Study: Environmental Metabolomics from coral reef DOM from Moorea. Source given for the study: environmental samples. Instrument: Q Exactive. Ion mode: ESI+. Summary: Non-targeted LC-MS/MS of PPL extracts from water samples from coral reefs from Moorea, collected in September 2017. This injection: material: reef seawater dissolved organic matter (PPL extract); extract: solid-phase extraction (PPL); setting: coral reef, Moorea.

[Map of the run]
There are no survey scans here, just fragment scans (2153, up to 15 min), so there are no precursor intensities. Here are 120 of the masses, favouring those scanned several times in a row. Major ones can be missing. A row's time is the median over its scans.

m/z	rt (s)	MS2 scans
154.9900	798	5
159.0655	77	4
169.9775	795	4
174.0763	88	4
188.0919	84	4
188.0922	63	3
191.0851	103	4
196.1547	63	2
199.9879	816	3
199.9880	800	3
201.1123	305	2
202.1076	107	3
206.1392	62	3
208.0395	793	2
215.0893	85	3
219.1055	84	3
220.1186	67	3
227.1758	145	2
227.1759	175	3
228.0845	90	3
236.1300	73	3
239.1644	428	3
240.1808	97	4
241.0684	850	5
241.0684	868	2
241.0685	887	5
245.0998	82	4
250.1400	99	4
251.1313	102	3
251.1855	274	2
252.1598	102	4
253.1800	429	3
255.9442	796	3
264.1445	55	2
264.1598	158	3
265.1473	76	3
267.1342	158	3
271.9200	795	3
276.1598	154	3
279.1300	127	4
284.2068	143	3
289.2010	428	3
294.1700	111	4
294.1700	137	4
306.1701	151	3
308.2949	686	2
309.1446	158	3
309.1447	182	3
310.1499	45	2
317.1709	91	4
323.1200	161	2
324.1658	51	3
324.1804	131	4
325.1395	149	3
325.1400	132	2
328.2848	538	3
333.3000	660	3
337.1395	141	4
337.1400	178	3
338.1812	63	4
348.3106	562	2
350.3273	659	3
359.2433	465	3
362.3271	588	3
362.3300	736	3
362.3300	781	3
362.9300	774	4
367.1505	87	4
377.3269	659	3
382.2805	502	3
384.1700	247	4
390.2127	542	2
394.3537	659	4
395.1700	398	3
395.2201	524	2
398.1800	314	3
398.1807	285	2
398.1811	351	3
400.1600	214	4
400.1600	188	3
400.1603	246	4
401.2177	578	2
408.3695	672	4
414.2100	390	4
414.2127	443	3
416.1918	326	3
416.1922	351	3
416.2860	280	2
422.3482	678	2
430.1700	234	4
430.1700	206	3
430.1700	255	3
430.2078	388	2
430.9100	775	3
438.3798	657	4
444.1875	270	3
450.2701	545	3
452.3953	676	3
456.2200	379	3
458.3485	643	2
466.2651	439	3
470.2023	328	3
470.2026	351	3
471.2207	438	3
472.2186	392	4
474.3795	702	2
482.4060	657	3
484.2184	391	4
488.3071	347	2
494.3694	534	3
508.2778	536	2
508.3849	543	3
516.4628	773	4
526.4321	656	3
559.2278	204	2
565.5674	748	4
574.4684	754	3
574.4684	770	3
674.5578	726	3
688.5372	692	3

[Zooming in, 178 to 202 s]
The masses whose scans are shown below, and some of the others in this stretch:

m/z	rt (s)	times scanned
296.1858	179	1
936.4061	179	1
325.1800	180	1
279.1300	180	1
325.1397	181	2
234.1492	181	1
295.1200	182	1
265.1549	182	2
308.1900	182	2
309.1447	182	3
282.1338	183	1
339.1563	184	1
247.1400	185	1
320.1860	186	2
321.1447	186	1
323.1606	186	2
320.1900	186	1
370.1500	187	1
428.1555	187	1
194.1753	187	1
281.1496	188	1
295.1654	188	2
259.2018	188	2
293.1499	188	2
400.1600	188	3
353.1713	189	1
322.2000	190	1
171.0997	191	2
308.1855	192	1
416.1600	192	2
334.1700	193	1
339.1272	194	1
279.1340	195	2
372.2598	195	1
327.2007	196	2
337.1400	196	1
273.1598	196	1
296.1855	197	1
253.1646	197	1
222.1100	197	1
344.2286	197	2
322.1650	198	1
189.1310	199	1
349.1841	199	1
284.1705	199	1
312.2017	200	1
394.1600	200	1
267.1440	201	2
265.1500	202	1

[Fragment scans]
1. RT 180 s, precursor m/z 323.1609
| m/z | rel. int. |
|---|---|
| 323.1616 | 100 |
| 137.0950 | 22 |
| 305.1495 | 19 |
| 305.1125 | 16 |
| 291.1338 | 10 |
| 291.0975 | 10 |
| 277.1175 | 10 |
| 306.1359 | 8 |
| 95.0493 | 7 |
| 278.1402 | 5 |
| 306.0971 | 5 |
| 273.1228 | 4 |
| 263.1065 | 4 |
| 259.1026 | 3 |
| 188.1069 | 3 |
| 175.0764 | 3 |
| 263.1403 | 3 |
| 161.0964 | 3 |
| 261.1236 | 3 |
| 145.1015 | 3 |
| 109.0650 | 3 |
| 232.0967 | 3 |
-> Ion formula probably C16H23N2O5+. A better scan would help confirm this. (p = 0.87).
Assigned peaks: 95.0493 = C6H7O+ | 109.0650 = C7H9O+ | 145.1015 = C11H13+ | 161.0964 = C11H13O+ | 175.0764 = C11H11O2+ | 188.1069 = C12H14NO+ | 232.0967 = C13H14NO3+ (loss of C3H9NO2) | 261.1236 = C14H17N2O3+ (loss of C2H6O2) | 263.1403 = C14H19N2O3+ (loss of C2H4O2) | 273.1228 = C15H17N2O3+ | 278.1402 = C15H20NO4+ (loss of CH3NO) | 291.1338 = C15H19N2O4+ (loss of CH4O) | 305.1495 = C16H21N2O4+ (loss of H2O) | 323.1616 = C16H23N2O5+ precursor

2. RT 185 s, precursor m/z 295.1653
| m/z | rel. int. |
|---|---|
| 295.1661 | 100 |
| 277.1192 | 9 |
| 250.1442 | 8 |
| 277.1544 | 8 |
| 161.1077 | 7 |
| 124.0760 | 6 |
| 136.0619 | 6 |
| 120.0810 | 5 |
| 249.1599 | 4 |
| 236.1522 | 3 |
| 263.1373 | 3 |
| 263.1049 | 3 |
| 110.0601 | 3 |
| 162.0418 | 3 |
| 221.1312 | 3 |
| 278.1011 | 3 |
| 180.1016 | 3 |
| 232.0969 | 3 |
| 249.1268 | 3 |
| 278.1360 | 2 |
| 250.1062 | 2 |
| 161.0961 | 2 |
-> Ion formula C15H23N2O4+; adduct and structure open. (p = 0.91).
Assigned peaks: 110.0601 = C6H8NO+ | 120.0810 = C8H10N+ | 124.0760 = C7H10NO+ | 161.0961 = C11H13O+ | 161.1077 = C10H13N2+ | 162.0418 = C8H6N2O2+• | 180.1016 = C10H14NO2+ | 232.0969 = C13H14NO3+ | 236.1522 = C13H20N2O2+• | 249.1599 = C14H21N2O2+ (loss of CH2O2) | 250.1442 = C14H20NO3+ (loss of CH3NO) | 277.1544 = C15H21N2O3+ (loss of H2O) | 295.1661 = C15H23N2O4+ precursor

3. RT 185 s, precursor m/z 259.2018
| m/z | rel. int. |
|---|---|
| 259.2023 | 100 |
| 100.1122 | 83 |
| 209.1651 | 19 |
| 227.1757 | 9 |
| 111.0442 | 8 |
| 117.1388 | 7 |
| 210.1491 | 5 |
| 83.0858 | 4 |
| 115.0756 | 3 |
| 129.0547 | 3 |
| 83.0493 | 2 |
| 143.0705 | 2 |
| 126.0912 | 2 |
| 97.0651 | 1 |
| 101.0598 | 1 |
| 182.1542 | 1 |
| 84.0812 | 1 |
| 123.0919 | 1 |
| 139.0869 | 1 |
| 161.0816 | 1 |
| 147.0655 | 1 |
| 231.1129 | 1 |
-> C13H27N2O3+; most likely C13H26N2O3 as [M+H]+. No structure assigned. (p = 0.99). Likely class: Fatty Acyls.
Possible structures for C13H26N2O3 [M+H]+ (probability): methyl 6-(6-aminohexylamino)-6-oxohexanoate, COC(=O)CCCCC(=O)NCCCCCCN: 45% | 7-(6-aminohexylamino)-7-oxoheptanoic acid, NCCCCCCNC(=O)CCCCCC(=O)O: 18% | something else: 37%
Assigned peaks: 83.0858 = C6H11+ | 100.1122 = C6H14N+ | 111.0442 = C6H7O2+ | 117.1388 = C6H17N2+ | 209.1651 = C12H21N2O+ | 210.1491 = C12H20NO2+ | 227.1757 = C12H23N2O2+ (loss of CH4O) | 259.2023 = C13H27N2O3+ precursor

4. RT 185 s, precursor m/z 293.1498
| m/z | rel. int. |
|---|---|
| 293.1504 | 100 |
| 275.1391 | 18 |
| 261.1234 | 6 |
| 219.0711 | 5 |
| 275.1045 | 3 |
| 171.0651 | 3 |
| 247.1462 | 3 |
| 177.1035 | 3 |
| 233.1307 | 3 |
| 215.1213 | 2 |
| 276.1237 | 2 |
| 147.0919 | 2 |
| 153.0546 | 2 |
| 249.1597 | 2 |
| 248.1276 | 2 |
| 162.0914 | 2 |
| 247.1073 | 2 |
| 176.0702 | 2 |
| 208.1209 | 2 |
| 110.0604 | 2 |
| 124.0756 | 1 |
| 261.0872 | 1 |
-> Ion formula C15H21N2O4+; adduct and structure open. Possibly formed in the source. (p = 0.95).
Assigned peaks: 110.0604 = C6H8NO+ | 124.0756 = C7H10NO+ | 147.0919 = C9H11N2+ | 153.0546 = C8H9O3+ | 162.0914 = C10H12NO+ | 171.0651 = C8H11O4+ | 176.0702 = C10H10NO2+ | 247.1073 = C13H15N2O3+ (loss of C2H6O) | 248.1276 = C14H18NO3+ (loss of CH3NO) | 249.1597 = C14H21N2O2+ (loss of CO2) | 261.1234 = C14H17N2O3+ (loss of CH4O) | 275.1391 = C15H19N2O3+ (loss of H2O) | 276.1237 = C15H18NO4+ (loss of NH3) | 293.1504 = C15H21N2O4+ precursor

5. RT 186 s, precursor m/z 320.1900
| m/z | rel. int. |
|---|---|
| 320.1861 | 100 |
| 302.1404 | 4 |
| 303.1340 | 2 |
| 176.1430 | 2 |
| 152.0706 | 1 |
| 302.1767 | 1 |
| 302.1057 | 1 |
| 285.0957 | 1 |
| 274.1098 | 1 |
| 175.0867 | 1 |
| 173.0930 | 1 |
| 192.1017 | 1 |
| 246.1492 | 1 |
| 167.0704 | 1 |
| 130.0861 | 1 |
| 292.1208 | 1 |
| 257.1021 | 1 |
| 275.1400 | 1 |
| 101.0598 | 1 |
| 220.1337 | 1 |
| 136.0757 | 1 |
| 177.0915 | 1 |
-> Low-mass fragments fit 101.0598 C5H9O2+.

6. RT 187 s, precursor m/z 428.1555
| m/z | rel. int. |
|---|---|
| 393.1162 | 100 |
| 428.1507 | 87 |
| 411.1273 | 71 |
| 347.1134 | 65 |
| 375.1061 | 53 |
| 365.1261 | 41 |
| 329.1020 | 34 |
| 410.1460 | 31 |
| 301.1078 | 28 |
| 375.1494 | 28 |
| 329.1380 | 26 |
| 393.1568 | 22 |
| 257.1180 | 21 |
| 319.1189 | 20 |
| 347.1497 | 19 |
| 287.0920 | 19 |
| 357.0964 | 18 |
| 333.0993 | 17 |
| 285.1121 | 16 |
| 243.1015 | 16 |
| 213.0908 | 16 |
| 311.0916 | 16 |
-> Neutral losses: H2O to 410.1460.

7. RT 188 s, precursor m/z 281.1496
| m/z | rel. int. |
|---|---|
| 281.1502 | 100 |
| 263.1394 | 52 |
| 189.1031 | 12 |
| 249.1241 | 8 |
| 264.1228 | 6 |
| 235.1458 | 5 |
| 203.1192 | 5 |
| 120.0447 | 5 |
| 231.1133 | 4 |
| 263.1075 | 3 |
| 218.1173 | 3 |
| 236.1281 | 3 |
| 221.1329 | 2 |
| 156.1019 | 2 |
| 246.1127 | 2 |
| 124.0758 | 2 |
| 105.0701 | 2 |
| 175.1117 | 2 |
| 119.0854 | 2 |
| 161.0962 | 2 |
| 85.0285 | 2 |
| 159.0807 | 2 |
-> Ion formula C14H21N2O4+; adduct and structure open. (p = 0.99).
Assigned peaks: 120.0447 = C7H6NO+ | 124.0758 = C7H10NO+ | 156.1019 = C8H14NO2+ | 189.1031 = C11H13N2O+ (loss of C3H8O3) | 218.1173 = C13H16NO2+ (loss of CH5NO2) | 231.1133 = C13H15N2O2+ | 236.1281 = C13H18NO3+ (loss of CH3NO) | 246.1127 = C14H16NO3+ (loss of H2O + NH3) | 249.1241 = C13H17N2O3+ (loss of CH4O) | 263.1394 = C14H19N2O3+ (loss of H2O) | 264.1228 = C14H18NO4+ (loss of NH3) | 281.1502 = C14H21N2O4+ precursor

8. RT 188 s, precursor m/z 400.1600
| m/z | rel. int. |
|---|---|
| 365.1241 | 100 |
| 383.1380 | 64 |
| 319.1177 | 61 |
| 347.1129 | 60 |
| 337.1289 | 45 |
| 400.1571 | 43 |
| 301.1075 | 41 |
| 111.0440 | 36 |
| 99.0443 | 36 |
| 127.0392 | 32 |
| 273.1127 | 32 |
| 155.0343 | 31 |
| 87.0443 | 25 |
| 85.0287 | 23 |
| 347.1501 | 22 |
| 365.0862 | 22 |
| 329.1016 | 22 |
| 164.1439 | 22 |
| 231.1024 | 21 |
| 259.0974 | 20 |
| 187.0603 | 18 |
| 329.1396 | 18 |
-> Ion formula C18H26NO9+; adduct and structure open. (p = 1.00).
Assigned peaks: 85.0287 = C4H5O2+ | 87.0443 = C4H7O2+ | 99.0443 = C5H7O2+ | 111.0440 = C6H7O2+ | 127.0392 = C6H7O3+ | 155.0343 = C7H7O4+ | 164.1439 = C11H18N+ | 187.0603 = C8H11O5+ | 231.1024 = C14H15O3+ | 259.0974 = C15H15O4+ | 273.1127 = C16H17O4+ | 301.1075 = C17H17O5+ | 319.1177 = C17H19O6+ | 329.1016 = C18H17O6+ | 337.1289 = C17H21O7+ (loss of CH5NO2) | 347.1129 = C18H19O7+ (loss of 2 H2O + NH3) | 365.1241 = C18H21O8+ (loss of H2O + NH3) | 400.1571 = C18H26NO9+ precursor

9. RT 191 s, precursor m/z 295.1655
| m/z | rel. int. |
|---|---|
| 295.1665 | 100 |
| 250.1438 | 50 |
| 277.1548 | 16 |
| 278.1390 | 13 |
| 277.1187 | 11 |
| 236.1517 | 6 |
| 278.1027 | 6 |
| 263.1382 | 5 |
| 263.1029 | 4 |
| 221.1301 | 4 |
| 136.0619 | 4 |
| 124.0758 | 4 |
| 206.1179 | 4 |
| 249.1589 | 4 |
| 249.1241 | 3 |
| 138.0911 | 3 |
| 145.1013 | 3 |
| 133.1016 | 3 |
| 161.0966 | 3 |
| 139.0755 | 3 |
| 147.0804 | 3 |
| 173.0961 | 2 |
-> Ion formula C15H23N2O4+; adduct and structure open. (p = 0.99).
Assigned peaks: 124.0758 = C7H10NO+ | 133.1016 = C10H13+ | 138.0911 = C8H12NO+ | 139.0755 = C8H11O2+ | 145.1013 = C11H13+ | 147.0804 = C10H11O+ | 161.0966 = C11H13O+ | 173.0961 = C12H13O+ | 206.1179 = C12H16NO2+ (loss of C3H7NO2) | 236.1517 = C13H20N2O2+• | 249.1241 = C13H17N2O3+ (loss of C2H6O) | 250.1438 = C14H20NO3+ (loss of CH3NO) | 277.1548 = C15H21N2O3+ (loss of H2O) | 278.1390 = C15H20NO4+ (loss of NH3) | 295.1665 = C15H23N2O4+ precursor

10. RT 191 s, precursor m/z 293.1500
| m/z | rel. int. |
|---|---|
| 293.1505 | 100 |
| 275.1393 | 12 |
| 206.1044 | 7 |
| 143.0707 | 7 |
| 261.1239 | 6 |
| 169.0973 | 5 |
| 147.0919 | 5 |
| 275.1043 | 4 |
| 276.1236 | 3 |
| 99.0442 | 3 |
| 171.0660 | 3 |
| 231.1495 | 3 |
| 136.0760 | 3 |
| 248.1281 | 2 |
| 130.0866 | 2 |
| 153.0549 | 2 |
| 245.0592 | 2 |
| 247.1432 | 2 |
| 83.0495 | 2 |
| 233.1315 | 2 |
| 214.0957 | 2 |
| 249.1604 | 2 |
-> Ion formula probably C15H21N2O4+. (p = 0.84).
Assigned peaks: 83.0495 = C5H7O+ | 99.0442 = C5H7O2+ | 130.0866 = C6H12NO2+ | 136.0760 = C8H10NO+ | 143.0707 = C7H11O3+ | 147.0919 = C9H11N2+ | 153.0549 = C8H9O3+ | 169.0973 = C8H13N2O2+ | 171.0660 = C8H11O4+ | 206.1044 = C11H14N2O2+• | 214.0957 = C9H14N2O4+• | 231.1495 = C14H19N2O+ (loss of CH2O3) | 248.1281 = C14H18NO3+ (loss of CH3NO) | 249.1604 = C14H21N2O2+ (loss of CO2) | 261.1239 = C14H17N2O3+ (loss of CH4O) | 275.1393 = C15H19N2O3+ (loss of H2O) | 276.1236 = C15H18NO4+ (loss of NH3) | 293.1505 = C15H21N2O4+ precursor

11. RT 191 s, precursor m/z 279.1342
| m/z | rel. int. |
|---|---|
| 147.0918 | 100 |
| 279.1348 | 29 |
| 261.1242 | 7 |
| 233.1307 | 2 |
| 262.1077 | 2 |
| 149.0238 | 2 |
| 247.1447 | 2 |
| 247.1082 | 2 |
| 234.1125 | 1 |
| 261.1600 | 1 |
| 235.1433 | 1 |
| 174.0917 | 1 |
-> Ion formula C14H19N2O4+; adduct and structure open. (p = 1.00). Likely class: Nucleoside and nucleotide analogues.
Assigned peaks: 147.0918 = C9H11N2+ | 261.1242 = C14H17N2O3+ (loss of H2O) | 279.1348 = C14H19N2O4+ precursor

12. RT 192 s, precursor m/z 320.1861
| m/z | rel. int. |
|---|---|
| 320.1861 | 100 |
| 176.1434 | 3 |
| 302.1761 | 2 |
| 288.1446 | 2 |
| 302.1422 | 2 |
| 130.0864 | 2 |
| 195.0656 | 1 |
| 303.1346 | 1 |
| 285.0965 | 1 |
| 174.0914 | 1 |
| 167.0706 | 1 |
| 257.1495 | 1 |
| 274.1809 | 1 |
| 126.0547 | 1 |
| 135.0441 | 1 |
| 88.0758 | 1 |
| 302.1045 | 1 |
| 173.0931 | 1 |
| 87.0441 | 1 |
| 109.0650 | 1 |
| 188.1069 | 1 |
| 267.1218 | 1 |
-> Ion formula C18H26NO4+; adduct and structure open. (p = 0.98).
Assigned peaks: 87.0441 = C4H7O2+ | 88.0758 = C4H10NO+ | 109.0650 = C7H9O+ | 126.0547 = C6H8NO2+ | 130.0864 = C6H12NO2+ | 135.0441 = C8H7O2+ | 167.0706 = C9H11O3+ | 174.0914 = C11H12NO+ | 176.1434 = C12H18N+ | 188.1069 = C12H14NO+ | 195.0656 = C10H11O4+ | 274.1809 = C17H24NO2+ (loss of CH2O2) | 302.1761 = C18H24NO3+ (loss of H2O) | 320.1861 = C18H26NO4+ precursor

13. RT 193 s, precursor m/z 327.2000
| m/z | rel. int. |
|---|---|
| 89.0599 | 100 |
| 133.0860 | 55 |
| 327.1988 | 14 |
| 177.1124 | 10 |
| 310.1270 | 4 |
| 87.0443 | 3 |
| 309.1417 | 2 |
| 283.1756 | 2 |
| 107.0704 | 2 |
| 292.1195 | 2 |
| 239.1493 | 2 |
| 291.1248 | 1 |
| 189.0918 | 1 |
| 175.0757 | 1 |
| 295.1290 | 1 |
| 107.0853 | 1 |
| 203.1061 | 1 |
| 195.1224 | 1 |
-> [M+H]+ of C14H30O8; a weak lead is heptaethylene glycol, OCCOCCOCCOCCOCCOCCOCCO or something close to it. (p = 0.69).
Possible structures for C14H30O8 [M+H]+ (probability): heptaethylene glycol, OCCOCCOCCOCCOCCOCCOCCO: 14% | something else: 86%
Assigned peaks: 89.0599 = C4H9O2+ | 133.0860 = C6H13O3+ | 177.1124 = C8H17O4+ | 327.1988 = C14H31O8+ precursor

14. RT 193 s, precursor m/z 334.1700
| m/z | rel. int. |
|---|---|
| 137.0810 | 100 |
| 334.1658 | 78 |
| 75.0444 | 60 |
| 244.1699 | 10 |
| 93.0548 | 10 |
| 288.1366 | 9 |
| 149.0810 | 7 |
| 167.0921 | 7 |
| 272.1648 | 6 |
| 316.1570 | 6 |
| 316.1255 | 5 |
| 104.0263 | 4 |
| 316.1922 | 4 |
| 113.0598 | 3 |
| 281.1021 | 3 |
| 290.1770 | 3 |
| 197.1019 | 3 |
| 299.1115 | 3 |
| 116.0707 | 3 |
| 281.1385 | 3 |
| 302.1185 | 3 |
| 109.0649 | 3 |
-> Ranked ion formulas (unconfirmed): C15H28NO5S+ 0.14. Low-mass fragments fit 137.0810 C5H13O4+, 93.0548 C3H9O3+, 75.0444 C3H7O2+.

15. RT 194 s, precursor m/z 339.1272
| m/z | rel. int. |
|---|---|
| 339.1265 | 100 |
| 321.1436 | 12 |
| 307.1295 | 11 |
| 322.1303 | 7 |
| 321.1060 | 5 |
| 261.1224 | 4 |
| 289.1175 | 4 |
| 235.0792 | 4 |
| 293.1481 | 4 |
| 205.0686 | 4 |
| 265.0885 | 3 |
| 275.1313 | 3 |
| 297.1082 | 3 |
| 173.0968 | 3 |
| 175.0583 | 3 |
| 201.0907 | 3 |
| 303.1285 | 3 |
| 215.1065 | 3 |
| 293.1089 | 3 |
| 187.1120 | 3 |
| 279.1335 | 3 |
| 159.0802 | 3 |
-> Unknown.

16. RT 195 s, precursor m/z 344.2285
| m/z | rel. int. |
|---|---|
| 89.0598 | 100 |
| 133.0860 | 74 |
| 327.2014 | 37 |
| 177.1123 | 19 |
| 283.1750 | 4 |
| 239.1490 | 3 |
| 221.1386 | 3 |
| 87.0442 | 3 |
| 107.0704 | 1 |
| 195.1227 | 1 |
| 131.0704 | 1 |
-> Comes out with scan 13, and the two masses fit one molecule, C14H30O8, as [M+H]+ there and [M+NH4]+ here. [M+NH4]+ of C14H30O8: heptaethylene glycol, OCCOCCOCCOCCOCCOCCOCCO. (p = 0.96). Likely class: Organooxygen compounds.
Possible structures for C14H30O8 [M+NH4]+ (probability): heptaethylene glycol, OCCOCCOCCOCCOCCOCCOCCO: 96% | something else: 4%
Assigned peaks: 89.0598 = C4H9O2+ | 133.0860 = C6H13O3+ | 177.1123 = C8H17O4+ | 327.2014 = C14H31O8+ (loss of NH3)

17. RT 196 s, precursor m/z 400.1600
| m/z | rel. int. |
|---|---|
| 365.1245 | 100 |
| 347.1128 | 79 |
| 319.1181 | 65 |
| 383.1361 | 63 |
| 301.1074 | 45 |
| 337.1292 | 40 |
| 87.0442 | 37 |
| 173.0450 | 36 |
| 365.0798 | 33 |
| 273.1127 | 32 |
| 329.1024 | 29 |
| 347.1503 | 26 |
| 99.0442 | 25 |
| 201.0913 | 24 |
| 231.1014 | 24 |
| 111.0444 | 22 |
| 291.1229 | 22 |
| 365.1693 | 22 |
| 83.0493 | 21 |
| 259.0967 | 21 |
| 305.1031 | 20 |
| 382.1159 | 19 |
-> C18H26NO9+; most likely C18H22O9 as [M+NH4]+. No structure assigned. (p = 0.95).
Assigned peaks: 83.0493 = C5H7O+ | 87.0442 = C4H7O2+ | 99.0442 = C5H7O2+ | 111.0444 = C6H7O2+ | 173.0450 = C7H9O5+ | 201.0913 = C13H13O2+ | 231.1014 = C14H15O3+ | 259.0967 = C15H15O4+ | 273.1127 = C16H17O4+ | 291.1229 = C16H19O5+ | 301.1074 = C17H17O5+ | 305.1031 = C16H17O6+ | 319.1181 = C17H19O6+ | 329.1024 = C18H17O6+ | 337.1292 = C17H21O7+ (loss of CH5NO2) | 347.1128 = C18H19O7+ (loss of 2 H2O + NH3) | 365.1245 = C18H21O8+ (loss of H2O + NH3)

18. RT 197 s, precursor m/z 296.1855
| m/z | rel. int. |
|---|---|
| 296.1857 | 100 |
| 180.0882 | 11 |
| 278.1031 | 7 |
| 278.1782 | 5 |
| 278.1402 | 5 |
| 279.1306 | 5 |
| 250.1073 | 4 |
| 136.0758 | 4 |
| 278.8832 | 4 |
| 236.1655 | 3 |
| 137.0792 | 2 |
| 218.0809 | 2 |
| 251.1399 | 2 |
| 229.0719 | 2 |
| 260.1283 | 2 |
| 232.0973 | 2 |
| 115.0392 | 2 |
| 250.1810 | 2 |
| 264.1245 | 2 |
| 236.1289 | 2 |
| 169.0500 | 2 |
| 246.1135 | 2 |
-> Ion formula probably C16H26NO4+.

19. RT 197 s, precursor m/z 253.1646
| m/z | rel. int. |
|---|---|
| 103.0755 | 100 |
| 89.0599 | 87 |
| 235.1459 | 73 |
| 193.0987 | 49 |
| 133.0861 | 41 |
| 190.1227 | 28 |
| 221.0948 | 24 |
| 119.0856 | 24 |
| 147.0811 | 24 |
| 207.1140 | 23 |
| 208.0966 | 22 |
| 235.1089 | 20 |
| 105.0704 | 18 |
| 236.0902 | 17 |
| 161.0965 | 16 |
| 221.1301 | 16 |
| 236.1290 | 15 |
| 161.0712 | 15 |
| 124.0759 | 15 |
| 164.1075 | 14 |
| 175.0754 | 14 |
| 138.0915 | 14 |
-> Low-mass fragments fit 164.1075 C10H14NO+, 138.0915 C8H12NO+, 133.0861 C6H13O3+, 124.0759 C7H10NO+, 105.0704 C8H9+, 103.0755 C5H11O2+, 89.0599 C4H9O2+. Commonly read as 133.0861 (polyethylene glycol unit), 89.0599 (polyethylene glycol unit), though other structures fit.

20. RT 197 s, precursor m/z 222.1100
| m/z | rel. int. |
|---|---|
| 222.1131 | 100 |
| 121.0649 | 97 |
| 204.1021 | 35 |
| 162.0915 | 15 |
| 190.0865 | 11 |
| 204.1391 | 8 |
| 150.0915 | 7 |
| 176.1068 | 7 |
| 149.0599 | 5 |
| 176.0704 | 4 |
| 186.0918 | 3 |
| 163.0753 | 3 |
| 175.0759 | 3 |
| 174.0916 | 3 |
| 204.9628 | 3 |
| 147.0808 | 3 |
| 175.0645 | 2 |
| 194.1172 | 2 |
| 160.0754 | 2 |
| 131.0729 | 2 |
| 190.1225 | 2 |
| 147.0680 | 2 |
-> C12H16NO3+; most likely C12H15NO3 as [M+H]+. No structure assigned. (p = 0.85).
Assigned peaks: 121.0649 = C8H9O+ | 149.0599 = C9H9O2+ (loss of C3H7NO) | 150.0915 = C9H12NO+ (loss of C3H4O2) | 162.0915 = C10H12NO+ (loss of C2H4O2) | 176.0704 = C10H10NO2+ (loss of C2H6O) | 176.1068 = C11H14NO+ (loss of CH2O2) | 190.0865 = C11H12NO2+ (loss of CH4O) | 204.1021 = C12H14NO2+ (loss of H2O) | 222.1131 = C12H16NO3+ precursor

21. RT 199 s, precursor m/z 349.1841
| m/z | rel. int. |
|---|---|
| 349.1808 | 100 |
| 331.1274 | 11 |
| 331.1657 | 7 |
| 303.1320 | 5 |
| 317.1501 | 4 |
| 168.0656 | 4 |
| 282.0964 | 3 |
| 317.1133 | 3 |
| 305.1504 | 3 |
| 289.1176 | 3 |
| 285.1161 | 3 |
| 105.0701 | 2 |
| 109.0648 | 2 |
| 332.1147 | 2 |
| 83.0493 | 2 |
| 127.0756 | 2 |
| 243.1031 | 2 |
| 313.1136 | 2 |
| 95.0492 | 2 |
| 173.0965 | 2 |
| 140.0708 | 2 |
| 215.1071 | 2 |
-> Comes out with scan 16, and the two masses fit one molecule, C14H30O8, as [M+NH4]+ there and [M+Na]+ here. From this scan alone: Low-mass fragments fit 168.0656 C8H10NO3+, 140.0708 C7H10NO2+, 127.0756 C7H11O2+, 109.0648 C7H9O+, 105.0701 C8H9+, 95.0492 C6H7O+, 83.0493 C5H7O+.

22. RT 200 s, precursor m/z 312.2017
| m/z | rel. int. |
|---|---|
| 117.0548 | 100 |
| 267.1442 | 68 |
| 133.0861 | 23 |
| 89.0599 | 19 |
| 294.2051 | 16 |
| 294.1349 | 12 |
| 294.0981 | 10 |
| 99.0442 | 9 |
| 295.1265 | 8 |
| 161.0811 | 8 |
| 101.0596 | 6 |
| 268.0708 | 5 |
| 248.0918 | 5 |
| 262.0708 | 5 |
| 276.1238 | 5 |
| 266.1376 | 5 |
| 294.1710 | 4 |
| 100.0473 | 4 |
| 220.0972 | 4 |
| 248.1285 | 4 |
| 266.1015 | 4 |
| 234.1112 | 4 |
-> C13H30NO7+; most likely C13H26O7 as [M+NH4]+. No structure assigned. (p = 0.76).
Assigned peaks: 89.0599 = C4H9O2+ | 99.0442 = C5H7O2+ | 101.0596 = C5H9O2+ | 117.0548 = C5H9O3+ | 133.0861 = C6H13O3+ | 161.0811 = C7H13O4+ | 267.1442 = C11H23O7+ (loss of C2H7N)

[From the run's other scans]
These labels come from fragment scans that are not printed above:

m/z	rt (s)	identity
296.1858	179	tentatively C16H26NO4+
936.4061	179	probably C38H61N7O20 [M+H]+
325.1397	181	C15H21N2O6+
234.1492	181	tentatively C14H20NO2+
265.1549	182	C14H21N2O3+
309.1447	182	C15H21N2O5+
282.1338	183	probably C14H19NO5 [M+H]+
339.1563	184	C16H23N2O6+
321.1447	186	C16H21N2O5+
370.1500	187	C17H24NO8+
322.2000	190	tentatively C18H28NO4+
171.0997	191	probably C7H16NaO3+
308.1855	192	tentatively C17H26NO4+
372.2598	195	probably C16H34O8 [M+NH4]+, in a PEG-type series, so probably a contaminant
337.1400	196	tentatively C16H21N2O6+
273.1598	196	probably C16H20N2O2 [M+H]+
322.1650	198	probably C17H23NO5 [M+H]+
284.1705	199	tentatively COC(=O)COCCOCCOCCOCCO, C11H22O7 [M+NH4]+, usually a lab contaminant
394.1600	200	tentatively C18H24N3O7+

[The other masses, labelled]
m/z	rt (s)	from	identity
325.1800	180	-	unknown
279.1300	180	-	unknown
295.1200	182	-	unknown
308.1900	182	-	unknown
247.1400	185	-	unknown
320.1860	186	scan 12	C18H26NO4+
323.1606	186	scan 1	tentatively C16H23N2O5+
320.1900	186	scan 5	unknown
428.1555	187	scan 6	unknown
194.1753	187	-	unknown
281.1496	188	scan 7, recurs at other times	C14H21N2O4+ (perhaps background, or a peak's tail)
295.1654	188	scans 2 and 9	C15H23N2O4+
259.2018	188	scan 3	probably C13H26N2O3 [M+H]+
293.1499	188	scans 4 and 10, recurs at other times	C15H21N2O4+ (perhaps background, or a peak's tail)
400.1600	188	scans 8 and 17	probably C18H22O9 [M+NH4]+
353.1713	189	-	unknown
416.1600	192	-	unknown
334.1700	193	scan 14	unknown
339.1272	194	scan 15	unknown
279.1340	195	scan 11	C14H19N2O4+
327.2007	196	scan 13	tentatively heptaethylene glycol or an isomer, C14H30O8 [M+H]+, usually a lab contaminant
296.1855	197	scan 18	tentatively C16H26NO4+
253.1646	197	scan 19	unknown
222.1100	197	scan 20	probably C12H15NO3 [M+H]+
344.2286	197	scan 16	heptaethylene glycol, C14H30O8 [M+NH4]+, usually a lab contaminant
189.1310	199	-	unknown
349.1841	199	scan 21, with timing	probably [M+Na]+ of the molecule that gives 344.2286 (heptaethylene glycol), usually a lab contaminant
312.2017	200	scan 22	probably C13H26O7 [M+NH4]+, in a PEG-type series, so probably a contaminant
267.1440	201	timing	probably [M+H]+ of the molecule that gives 284.1705 (tentatively COC(=O)COCCOCCOCCOCCO), usually a lab contaminant
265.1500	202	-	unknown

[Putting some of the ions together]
- At 197 s, 2 masses probably come from one molecule, heptaethylene glycol (C14H30O8), usually a lab contaminant: 344.2286 [M+NH4]+ and 349.1841 [M+Na]+.
- At 199 s, 2 masses probably come from one molecule, tentatively COC(=O)COCCOCCOCCOCCO (C11H22O7), usually a lab contaminant: 284.1705 [M+NH4]+ and 267.1440 [M+H]+.